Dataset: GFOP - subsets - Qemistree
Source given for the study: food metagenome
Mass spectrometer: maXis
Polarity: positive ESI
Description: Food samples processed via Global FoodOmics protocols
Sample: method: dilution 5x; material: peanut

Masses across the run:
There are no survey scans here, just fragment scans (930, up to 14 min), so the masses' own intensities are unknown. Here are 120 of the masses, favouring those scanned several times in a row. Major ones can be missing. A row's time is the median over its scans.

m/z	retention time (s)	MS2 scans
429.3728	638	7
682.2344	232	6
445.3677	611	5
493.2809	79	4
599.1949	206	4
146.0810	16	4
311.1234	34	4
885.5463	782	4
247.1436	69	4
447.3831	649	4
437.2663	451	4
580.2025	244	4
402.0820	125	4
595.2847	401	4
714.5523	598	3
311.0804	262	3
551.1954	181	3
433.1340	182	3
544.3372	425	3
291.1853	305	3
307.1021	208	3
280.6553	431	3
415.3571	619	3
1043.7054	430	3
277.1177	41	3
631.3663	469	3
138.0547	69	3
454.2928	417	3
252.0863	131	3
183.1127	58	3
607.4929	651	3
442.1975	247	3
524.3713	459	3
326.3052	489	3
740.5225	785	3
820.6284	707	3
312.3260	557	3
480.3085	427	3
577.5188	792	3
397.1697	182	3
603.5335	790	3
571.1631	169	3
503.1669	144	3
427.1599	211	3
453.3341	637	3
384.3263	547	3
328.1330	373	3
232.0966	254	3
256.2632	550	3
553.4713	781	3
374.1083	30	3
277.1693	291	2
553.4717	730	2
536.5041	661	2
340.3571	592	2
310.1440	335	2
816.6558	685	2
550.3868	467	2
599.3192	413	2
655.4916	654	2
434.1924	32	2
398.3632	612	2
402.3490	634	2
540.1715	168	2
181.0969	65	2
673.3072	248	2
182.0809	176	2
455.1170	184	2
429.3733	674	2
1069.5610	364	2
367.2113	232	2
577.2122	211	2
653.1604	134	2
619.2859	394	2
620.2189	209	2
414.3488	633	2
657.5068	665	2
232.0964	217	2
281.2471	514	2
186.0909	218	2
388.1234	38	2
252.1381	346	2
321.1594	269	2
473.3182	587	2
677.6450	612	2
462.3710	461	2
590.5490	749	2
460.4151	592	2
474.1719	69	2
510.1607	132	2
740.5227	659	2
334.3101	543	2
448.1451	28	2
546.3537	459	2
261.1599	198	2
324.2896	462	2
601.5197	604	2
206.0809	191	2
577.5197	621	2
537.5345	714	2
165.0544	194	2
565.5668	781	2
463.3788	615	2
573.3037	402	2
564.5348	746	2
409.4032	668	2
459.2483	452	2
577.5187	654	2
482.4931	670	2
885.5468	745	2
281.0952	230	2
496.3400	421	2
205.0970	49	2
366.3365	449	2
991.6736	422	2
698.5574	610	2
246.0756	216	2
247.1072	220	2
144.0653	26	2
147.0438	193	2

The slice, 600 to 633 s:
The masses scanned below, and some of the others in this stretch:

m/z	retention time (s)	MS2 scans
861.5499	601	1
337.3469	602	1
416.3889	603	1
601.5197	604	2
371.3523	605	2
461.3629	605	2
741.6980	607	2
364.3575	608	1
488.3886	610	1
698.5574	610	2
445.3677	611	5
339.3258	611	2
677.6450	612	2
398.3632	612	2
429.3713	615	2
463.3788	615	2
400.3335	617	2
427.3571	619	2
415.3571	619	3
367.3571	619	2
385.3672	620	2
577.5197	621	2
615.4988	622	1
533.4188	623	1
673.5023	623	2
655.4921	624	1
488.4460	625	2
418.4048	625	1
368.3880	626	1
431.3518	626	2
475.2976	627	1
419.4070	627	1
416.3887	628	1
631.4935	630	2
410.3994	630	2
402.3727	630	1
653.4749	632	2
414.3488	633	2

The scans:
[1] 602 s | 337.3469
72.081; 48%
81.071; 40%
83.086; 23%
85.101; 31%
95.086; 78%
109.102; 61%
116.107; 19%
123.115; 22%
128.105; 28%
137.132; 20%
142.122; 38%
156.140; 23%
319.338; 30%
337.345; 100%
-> Composition C23H45O+; not identified further. This scan alone may not settle the call.

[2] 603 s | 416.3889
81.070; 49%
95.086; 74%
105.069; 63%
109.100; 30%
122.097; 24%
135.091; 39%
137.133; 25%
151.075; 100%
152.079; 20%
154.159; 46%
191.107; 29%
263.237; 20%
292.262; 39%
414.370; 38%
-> Low-mass fragments fit 154.159 C10H20N+, 137.133 C10H17+, 135.091 C8H11N2+, 122.097 C8H12N+, 105.069 C8H9+, 95.086 C7H11+, 81.070 C6H9+.

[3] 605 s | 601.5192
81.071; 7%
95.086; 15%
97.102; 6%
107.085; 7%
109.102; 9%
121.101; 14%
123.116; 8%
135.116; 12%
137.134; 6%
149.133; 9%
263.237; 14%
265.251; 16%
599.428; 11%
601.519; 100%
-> Tentative composition C39H69O4+. (p = 0.85).
Assigned peaks: 601.519: C39H69O4+ precursor; 263.237: C18H31O+; 149.133: C11H17+; 135.116: C10H15+; 123.116: C9H15+; 121.101: C9H13+; 109.102: C8H13+; 107.085: C8H11+; 97.102: C7H13+; 95.086: C7H11+

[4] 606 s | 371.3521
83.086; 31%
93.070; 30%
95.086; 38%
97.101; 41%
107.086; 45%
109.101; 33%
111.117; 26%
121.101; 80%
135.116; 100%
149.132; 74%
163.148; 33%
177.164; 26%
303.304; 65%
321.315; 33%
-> C23H47O3+; most likely C23H46O3 as [M+H]+. No structure assigned. (p = 0.99). Likely class: Fatty Acyls.
Possible structures for C23H46O3 [M+H]+ (probability): Methyl 22-hydroxydocosanoate, COC(=O)CCCCCCCCCCCCCCCCCCCCCO, p=0.10; methyl 12-hydroxydocosanoate, CCCCCCCCCCC(O)CCCCCCCCCCC(=O)OC, p=0.06; methyl 17-hydroxydocosanoate, CCCCCC(O)CCCCCCCCCCCCCCCC(=O)OC, p=0.05; methyl 11-hydroxydocosanoate, CCCCCCCCCCCC(O)CCCCCCCCCC(=O)OC, p=0.04; methyl 13-hydroxydocosanoate, CCCCCCCCCC(O)CCCCCCCCCCCC(=O)OC, p=0.03; other, p=0.72
Assigned peaks: 321.315: C22H41O+; 303.304: C22H39+; 177.164: C13H21+; 163.148: C12H19+; 149.132: C11H17+; 135.116: C10H15+; 121.101: C9H13+; 111.117: C8H15+; 109.101: C8H13+; 107.086: C8H11+; 97.101: C7H13+; 95.086: C7H11+; 93.070: C7H9+; 83.086: C6H11+

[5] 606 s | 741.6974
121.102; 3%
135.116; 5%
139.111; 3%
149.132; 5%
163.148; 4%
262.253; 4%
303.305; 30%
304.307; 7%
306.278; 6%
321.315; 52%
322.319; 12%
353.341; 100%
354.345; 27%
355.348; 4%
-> Tentative composition C46H93O6+. (p = 0.86). Likely class: Fatty Acyls. Another ion of the same compound would help confirm this.
Assigned peaks: 353.341: C23H45O2+; 321.315: C22H41O+; 303.305: C22H39+; 163.148: C12H19+; 149.132: C11H17+; 135.116: C10H15+

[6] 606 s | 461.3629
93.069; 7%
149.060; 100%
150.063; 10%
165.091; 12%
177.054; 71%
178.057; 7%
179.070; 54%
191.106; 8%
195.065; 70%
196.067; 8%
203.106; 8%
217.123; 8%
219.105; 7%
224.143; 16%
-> Composition C29H49O4+; not identified further. (p = 0.98). Likely class: Prenol lipids.
Assigned peaks: 217.123: C14H17O2+; 203.106: C13H15O2+; 195.065: C10H11O4+; 191.106: C12H15O2+; 179.070: C10H11O3+; 177.054: C10H9O3+; 165.091: C10H13O2+; 149.060: C9H9O2+

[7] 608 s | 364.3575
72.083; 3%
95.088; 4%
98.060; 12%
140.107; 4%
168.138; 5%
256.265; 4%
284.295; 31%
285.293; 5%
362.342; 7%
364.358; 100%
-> Composition C24H46NO+; not identified further. (p = 0.95).
Assigned peaks: 364.358: C24H46NO+ precursor; 284.295: C18H38NO+ (loss of C6H8); 168.138: C10H18NO+; 140.107: C8H14NO+; 98.060: C5H8NO+

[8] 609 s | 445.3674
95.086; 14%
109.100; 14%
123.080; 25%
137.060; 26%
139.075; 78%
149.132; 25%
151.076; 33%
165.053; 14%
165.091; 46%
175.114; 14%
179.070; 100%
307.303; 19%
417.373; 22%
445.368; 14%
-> Composition C29H49O3+; not identified further. (p = 0.97).
Possible structures for C29H48O3 [M+H]+ (probability): Cc1c(C)c2c(c(C)c1O)C(=O)CC(C)(CCCC(C)CCCC(C)CCCC(C)C)O2, p=0.07; Cc1c(C)c2c(c(C=O)c1O)CCC(C)(CCCC(C)CCCC(C)CCCC(C)C)O2, p=0.06; CCCCCCCCCCCCCCCCC1(C)CCc2c(C=O)c(O)c(C)c(C)c2O1, p=0.04; Cc1c(O)c(C=O)c(C)c2c1CCC(C)(CCCC(C)CCCC(C)CCCC(C)C)O2, p=0.04; other, p=0.79
Assigned peaks: 445.368: C29H49O3+ precursor; 417.373: C28H49O2+ (loss of CO); 179.070: C10H11O3+; 165.091: C10H13O2+; 151.076: C9H11O2+; 149.132: C11H17+; 139.075: C8H11O2+; 137.060: C8H9O2+; 123.080: C8H11O+; 95.086: C7H11+

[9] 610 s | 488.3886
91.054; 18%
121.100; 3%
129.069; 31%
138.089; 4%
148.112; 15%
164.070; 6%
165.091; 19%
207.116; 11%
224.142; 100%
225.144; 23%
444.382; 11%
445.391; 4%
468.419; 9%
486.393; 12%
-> Low-mass fragments fit 148.112 C10H14N+, 129.069 C10H9+, 91.054 C7H7+. Commonly read as 91.054 (benzyl or tropylium), though other structures fit.

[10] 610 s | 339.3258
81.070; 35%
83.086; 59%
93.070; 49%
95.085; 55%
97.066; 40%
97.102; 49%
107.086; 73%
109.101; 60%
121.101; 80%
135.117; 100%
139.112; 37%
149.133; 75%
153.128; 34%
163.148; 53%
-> Composition C22H43O2+; not identified further. (p = 1.00).
Assigned peaks: 163.148: C12H19+; 153.128: C10H17O+; 149.133: C11H17+; 139.112: C9H15O+; 135.117: C10H15+; 121.101: C9H13+; 109.101: C8H13+; 107.086: C8H11+; 97.102: C7H13+; 97.066: C6H9O+; 95.085: C7H11+; 93.070: C7H9+; 83.086: C6H11+; 81.070: C6H9+

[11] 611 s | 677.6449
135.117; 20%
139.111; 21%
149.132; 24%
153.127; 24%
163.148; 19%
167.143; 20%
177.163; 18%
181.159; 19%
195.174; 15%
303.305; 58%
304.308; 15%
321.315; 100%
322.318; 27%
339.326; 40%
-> Tentative composition C44H85O4+. (p = 0.89). Likely class: Fatty Acyls.
Assigned peaks: 339.326: C22H43O2+; 321.315: C22H41O+; 303.305: C22H39+; 195.174: C13H23O+; 181.159: C12H21O+; 177.163: C13H21+; 167.143: C11H19O+; 163.148: C12H19+; 153.127: C10H17O+; 149.132: C11H17+; 139.111: C9H15O+; 135.117: C10H15+

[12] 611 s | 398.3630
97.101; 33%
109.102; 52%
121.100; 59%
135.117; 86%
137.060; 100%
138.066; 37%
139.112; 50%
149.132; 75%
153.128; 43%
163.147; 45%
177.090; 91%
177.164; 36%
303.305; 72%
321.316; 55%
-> [M+NH4]+ of C24H44O3; a weak lead is acetyl docos-13-enoate, CCCCCCCCC=CCCCCCCCCCCCC(=O)OC(C)=O or something close to it. (p = 0.67).
Assigned peaks: 321.316: C22H41O+ (loss of C2H7NO2); 303.305: C22H39+; 177.164: C13H21+; 153.128: C10H17O+; 149.132: C11H17+; 139.112: C9H15O+; 137.060: C8H9O2+; 135.117: C10H15+; 121.100: C9H13+; 109.102: C8H13+; 97.101: C7H13+

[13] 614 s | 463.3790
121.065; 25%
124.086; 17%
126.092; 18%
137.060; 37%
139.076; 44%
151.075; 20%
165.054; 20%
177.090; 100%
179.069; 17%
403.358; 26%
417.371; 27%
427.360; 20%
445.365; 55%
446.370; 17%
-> C29H51O4+; most likely C29H50O4 as [M+H]+. No structure assigned.

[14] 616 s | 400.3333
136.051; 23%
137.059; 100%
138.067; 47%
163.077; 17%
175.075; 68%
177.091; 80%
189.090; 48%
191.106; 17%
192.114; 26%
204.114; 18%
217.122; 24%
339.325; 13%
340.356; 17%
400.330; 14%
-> Unassigned.

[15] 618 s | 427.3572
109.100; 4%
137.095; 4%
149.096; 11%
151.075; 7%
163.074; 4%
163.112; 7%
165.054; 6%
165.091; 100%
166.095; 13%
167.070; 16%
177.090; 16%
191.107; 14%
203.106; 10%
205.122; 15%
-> Comes out with scan 13, and the two masses fit one molecule, C29H50O4, as [M+H]+ there and [M+H-2H2O]+ here. So this ion is probably C29H47O2+.
Assigned peaks: 205.122: C13H17O2+; 191.107: C12H15O2+; 177.090: C11H13O2+; 165.091: C10H13O2+; 163.112: C11H15O+; 151.075: C9H11O2+; 149.096: C10H13O+

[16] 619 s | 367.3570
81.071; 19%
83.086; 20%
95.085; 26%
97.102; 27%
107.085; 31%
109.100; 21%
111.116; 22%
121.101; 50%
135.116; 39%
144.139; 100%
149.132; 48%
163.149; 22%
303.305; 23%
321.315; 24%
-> Composition C24H47O2+; not identified further. (p = 0.98). Likely class: Fatty Acyls.
Assigned peaks: 321.315: C22H41O+ (loss of C2H6O); 303.305: C22H39+; 163.149: C12H19+; 149.132: C11H17+; 121.101: C9H13+; 111.116: C8H15+; 107.085: C8H11+; 97.102: C7H13+; 95.085: C7H11+; 83.086: C6H11+; 81.071: C6H9+

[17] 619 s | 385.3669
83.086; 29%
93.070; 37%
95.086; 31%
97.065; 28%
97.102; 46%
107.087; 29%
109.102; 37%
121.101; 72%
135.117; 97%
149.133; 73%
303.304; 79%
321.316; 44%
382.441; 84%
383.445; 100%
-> Tentative composition C24H49O3+. Another ion of the same compound would help confirm this. (p = 0.81).
Assigned peaks: 321.316: C22H41O+; 303.304: C22H39+; 149.133: C11H17+; 135.117: C10H15+; 121.101: C9H13+; 109.102: C8H13+; 97.102: C7H13+; 97.065: C6H9O+; 95.086: C7H11+; 93.070: C7H9+; 83.086: C6H11+

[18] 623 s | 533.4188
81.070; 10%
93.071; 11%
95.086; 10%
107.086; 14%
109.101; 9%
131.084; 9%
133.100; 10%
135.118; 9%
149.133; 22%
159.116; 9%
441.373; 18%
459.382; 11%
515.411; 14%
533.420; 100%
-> Low-mass fragments fit 149.133 C11H17+, 109.101 C8H13+, 107.086 C8H11+, 95.086 C7H11+, 81.070 C6H9+.

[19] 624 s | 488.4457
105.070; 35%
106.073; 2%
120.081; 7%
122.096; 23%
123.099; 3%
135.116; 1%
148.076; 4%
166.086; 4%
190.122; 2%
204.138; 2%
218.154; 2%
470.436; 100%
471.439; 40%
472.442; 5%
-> C32H58NO2+; most likely C32H57NO2 as [M+H]+. No structure assigned. (p = 0.99). Likely class: Fatty Acyls.
Assigned peaks: 470.436: C32H56NO+ (loss of H2O); 166.086: C9H12NO2+; 148.076: C9H10NO+; 122.096: C8H12N+; 120.081: C8H10N+; 105.070: C8H9+

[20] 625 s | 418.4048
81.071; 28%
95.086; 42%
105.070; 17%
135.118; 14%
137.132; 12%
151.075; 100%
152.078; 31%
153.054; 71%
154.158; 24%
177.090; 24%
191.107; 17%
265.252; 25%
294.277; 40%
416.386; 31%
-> Tentative composition C28H52NO+. This scan alone may not settle the call. Much of the strong signal is not assigned to this ion.

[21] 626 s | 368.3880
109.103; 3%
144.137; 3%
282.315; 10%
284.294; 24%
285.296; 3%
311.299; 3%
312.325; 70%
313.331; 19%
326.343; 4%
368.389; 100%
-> C24H50NO+; most likely C24H49NO as [M+H]+. No structure assigned. (p = 0.95). Likely class: Fatty Acyls.
Assigned peaks: 368.389: C24H50NO+ precursor; 326.343: C21H44NO+ (loss of C3H6); 312.325: C20H42NO+ (loss of C4H8); 284.294: C18H38NO+ (loss of C6H12); 282.315: C19H40N+ (loss of C5H10O)

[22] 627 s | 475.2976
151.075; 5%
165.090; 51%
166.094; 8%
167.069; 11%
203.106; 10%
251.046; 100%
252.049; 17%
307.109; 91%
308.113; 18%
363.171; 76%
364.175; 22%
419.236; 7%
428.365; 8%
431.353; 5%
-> C28H44O4P+; most likely C28H43O4P as [M+H]+. No structure assigned. This scan alone may not settle the call. (p = 0.83).
Assigned peaks: 419.236: C24H36O4P+ (loss of C4H8); 363.171: C20H28O4P+; 307.109: C16H20O4P+; 251.046: C12H12O4P+

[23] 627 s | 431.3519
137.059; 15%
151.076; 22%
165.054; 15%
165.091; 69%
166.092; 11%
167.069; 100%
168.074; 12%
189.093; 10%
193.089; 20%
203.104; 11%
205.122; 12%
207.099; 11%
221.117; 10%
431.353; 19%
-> Low-mass fragments fit 151.076 C9H11O2+.

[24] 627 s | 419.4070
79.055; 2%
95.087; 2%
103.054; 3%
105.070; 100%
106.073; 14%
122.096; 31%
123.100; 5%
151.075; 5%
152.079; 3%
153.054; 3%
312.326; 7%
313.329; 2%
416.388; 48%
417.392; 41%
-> Low-mass fragments fit 122.096 C8H12N+, 105.070 C8H9+.

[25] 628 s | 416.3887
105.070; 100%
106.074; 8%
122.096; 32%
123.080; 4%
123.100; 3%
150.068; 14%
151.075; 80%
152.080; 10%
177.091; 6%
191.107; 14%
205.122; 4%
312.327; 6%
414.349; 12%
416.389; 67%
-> C28H50NO+; most likely C28H49NO as [M+H]+. No structure assigned. (p = 0.99). Likely class: Fatty Acyls.
Possible structures for C28H49NO [M+H]+ (probability): CCCCCCCCCCCCCCCCCCCC(=O)NCCc1ccccc1 (in silico), p=0.16; other, p=0.84
Assigned peaks: 416.389: C28H50NO+ precursor; 312.327: C20H42NO+; 122.096: C8H12N+; 105.070: C8H9+

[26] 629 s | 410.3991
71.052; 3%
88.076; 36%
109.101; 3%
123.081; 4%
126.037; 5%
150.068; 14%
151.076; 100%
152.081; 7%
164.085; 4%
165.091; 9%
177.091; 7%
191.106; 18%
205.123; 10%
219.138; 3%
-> Tentative composition C26H52NO2+.

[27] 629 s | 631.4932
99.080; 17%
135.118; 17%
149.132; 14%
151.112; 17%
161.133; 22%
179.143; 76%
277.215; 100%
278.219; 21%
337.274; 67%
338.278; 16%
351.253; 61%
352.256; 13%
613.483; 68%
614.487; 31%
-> Composition C39H67O6+; not identified further. (p = 0.96).
Assigned peaks: 613.483: C39H65O5+ (loss of H2O); 351.253: C21H35O4+; 337.274: C21H37O3+; 179.143: C12H19O+; 161.133: C12H17+; 151.112: C10H15O+; 149.132: C11H17+; 135.118: C10H15+; 99.080: C6H11O+

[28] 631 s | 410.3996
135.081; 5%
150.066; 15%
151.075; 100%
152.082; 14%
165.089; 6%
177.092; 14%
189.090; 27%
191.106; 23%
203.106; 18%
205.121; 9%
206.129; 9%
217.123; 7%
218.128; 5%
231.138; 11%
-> Low-mass fragments fit 152.082 C7H10N3O+. Candidate ion formulas, none certain: C26H52NO2+ 0.41.

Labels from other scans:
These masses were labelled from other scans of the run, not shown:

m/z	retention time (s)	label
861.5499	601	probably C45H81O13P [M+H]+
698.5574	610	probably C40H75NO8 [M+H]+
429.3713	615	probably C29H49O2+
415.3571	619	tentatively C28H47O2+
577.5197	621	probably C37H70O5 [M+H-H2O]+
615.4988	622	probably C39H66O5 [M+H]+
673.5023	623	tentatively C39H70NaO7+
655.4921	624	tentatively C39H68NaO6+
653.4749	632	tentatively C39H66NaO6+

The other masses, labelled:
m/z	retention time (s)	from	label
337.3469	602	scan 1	probably C23H45O+
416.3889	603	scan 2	not assigned
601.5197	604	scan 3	tentatively C39H69O4+
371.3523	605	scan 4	probably C23H46O3 [M+H]+
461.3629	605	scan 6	C29H49O4+
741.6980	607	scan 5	tentatively C46H93O6+
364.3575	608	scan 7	C24H46NO+
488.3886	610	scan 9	not assigned
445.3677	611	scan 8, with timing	probably [M+H-H2O]+ of the molecule that gives 463.3788 (C29H50O4)
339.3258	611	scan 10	C22H43O2+
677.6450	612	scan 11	tentatively C44H85O4+
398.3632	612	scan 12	tentatively acetyl docos-13-enoate or an isomer, C24H44O3 [M+NH4]+
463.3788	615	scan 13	probably C29H50O4 [M+H]+
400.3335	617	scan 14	not assigned
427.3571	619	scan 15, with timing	probably [M+H-2H2O]+ of the molecule that gives 463.3788 (C29H50O4)
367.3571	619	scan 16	C24H47O2+
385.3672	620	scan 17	tentatively C24H49O3+
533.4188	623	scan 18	not assigned
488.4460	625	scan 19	probably C32H57NO2 [M+H]+
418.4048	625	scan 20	tentatively C28H52NO+ (the spectrum may be mixed)
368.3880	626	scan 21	probably C24H49NO [M+H]+
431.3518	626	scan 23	not assigned
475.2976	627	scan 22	probably C28H43O4P [M+H]+
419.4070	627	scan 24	not assigned
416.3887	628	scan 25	probably C28H49NO [M+H]+
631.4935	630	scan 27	C39H67O6+
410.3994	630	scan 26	tentatively C26H52NO2+
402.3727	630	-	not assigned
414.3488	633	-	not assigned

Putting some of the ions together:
- At 615 s, 3 masses probably come from one molecule, C29H50O4: 463.3788 [M+H]+, 445.3677 [M+H-H2O]+ and 427.3571 [M+H-2H2O]+.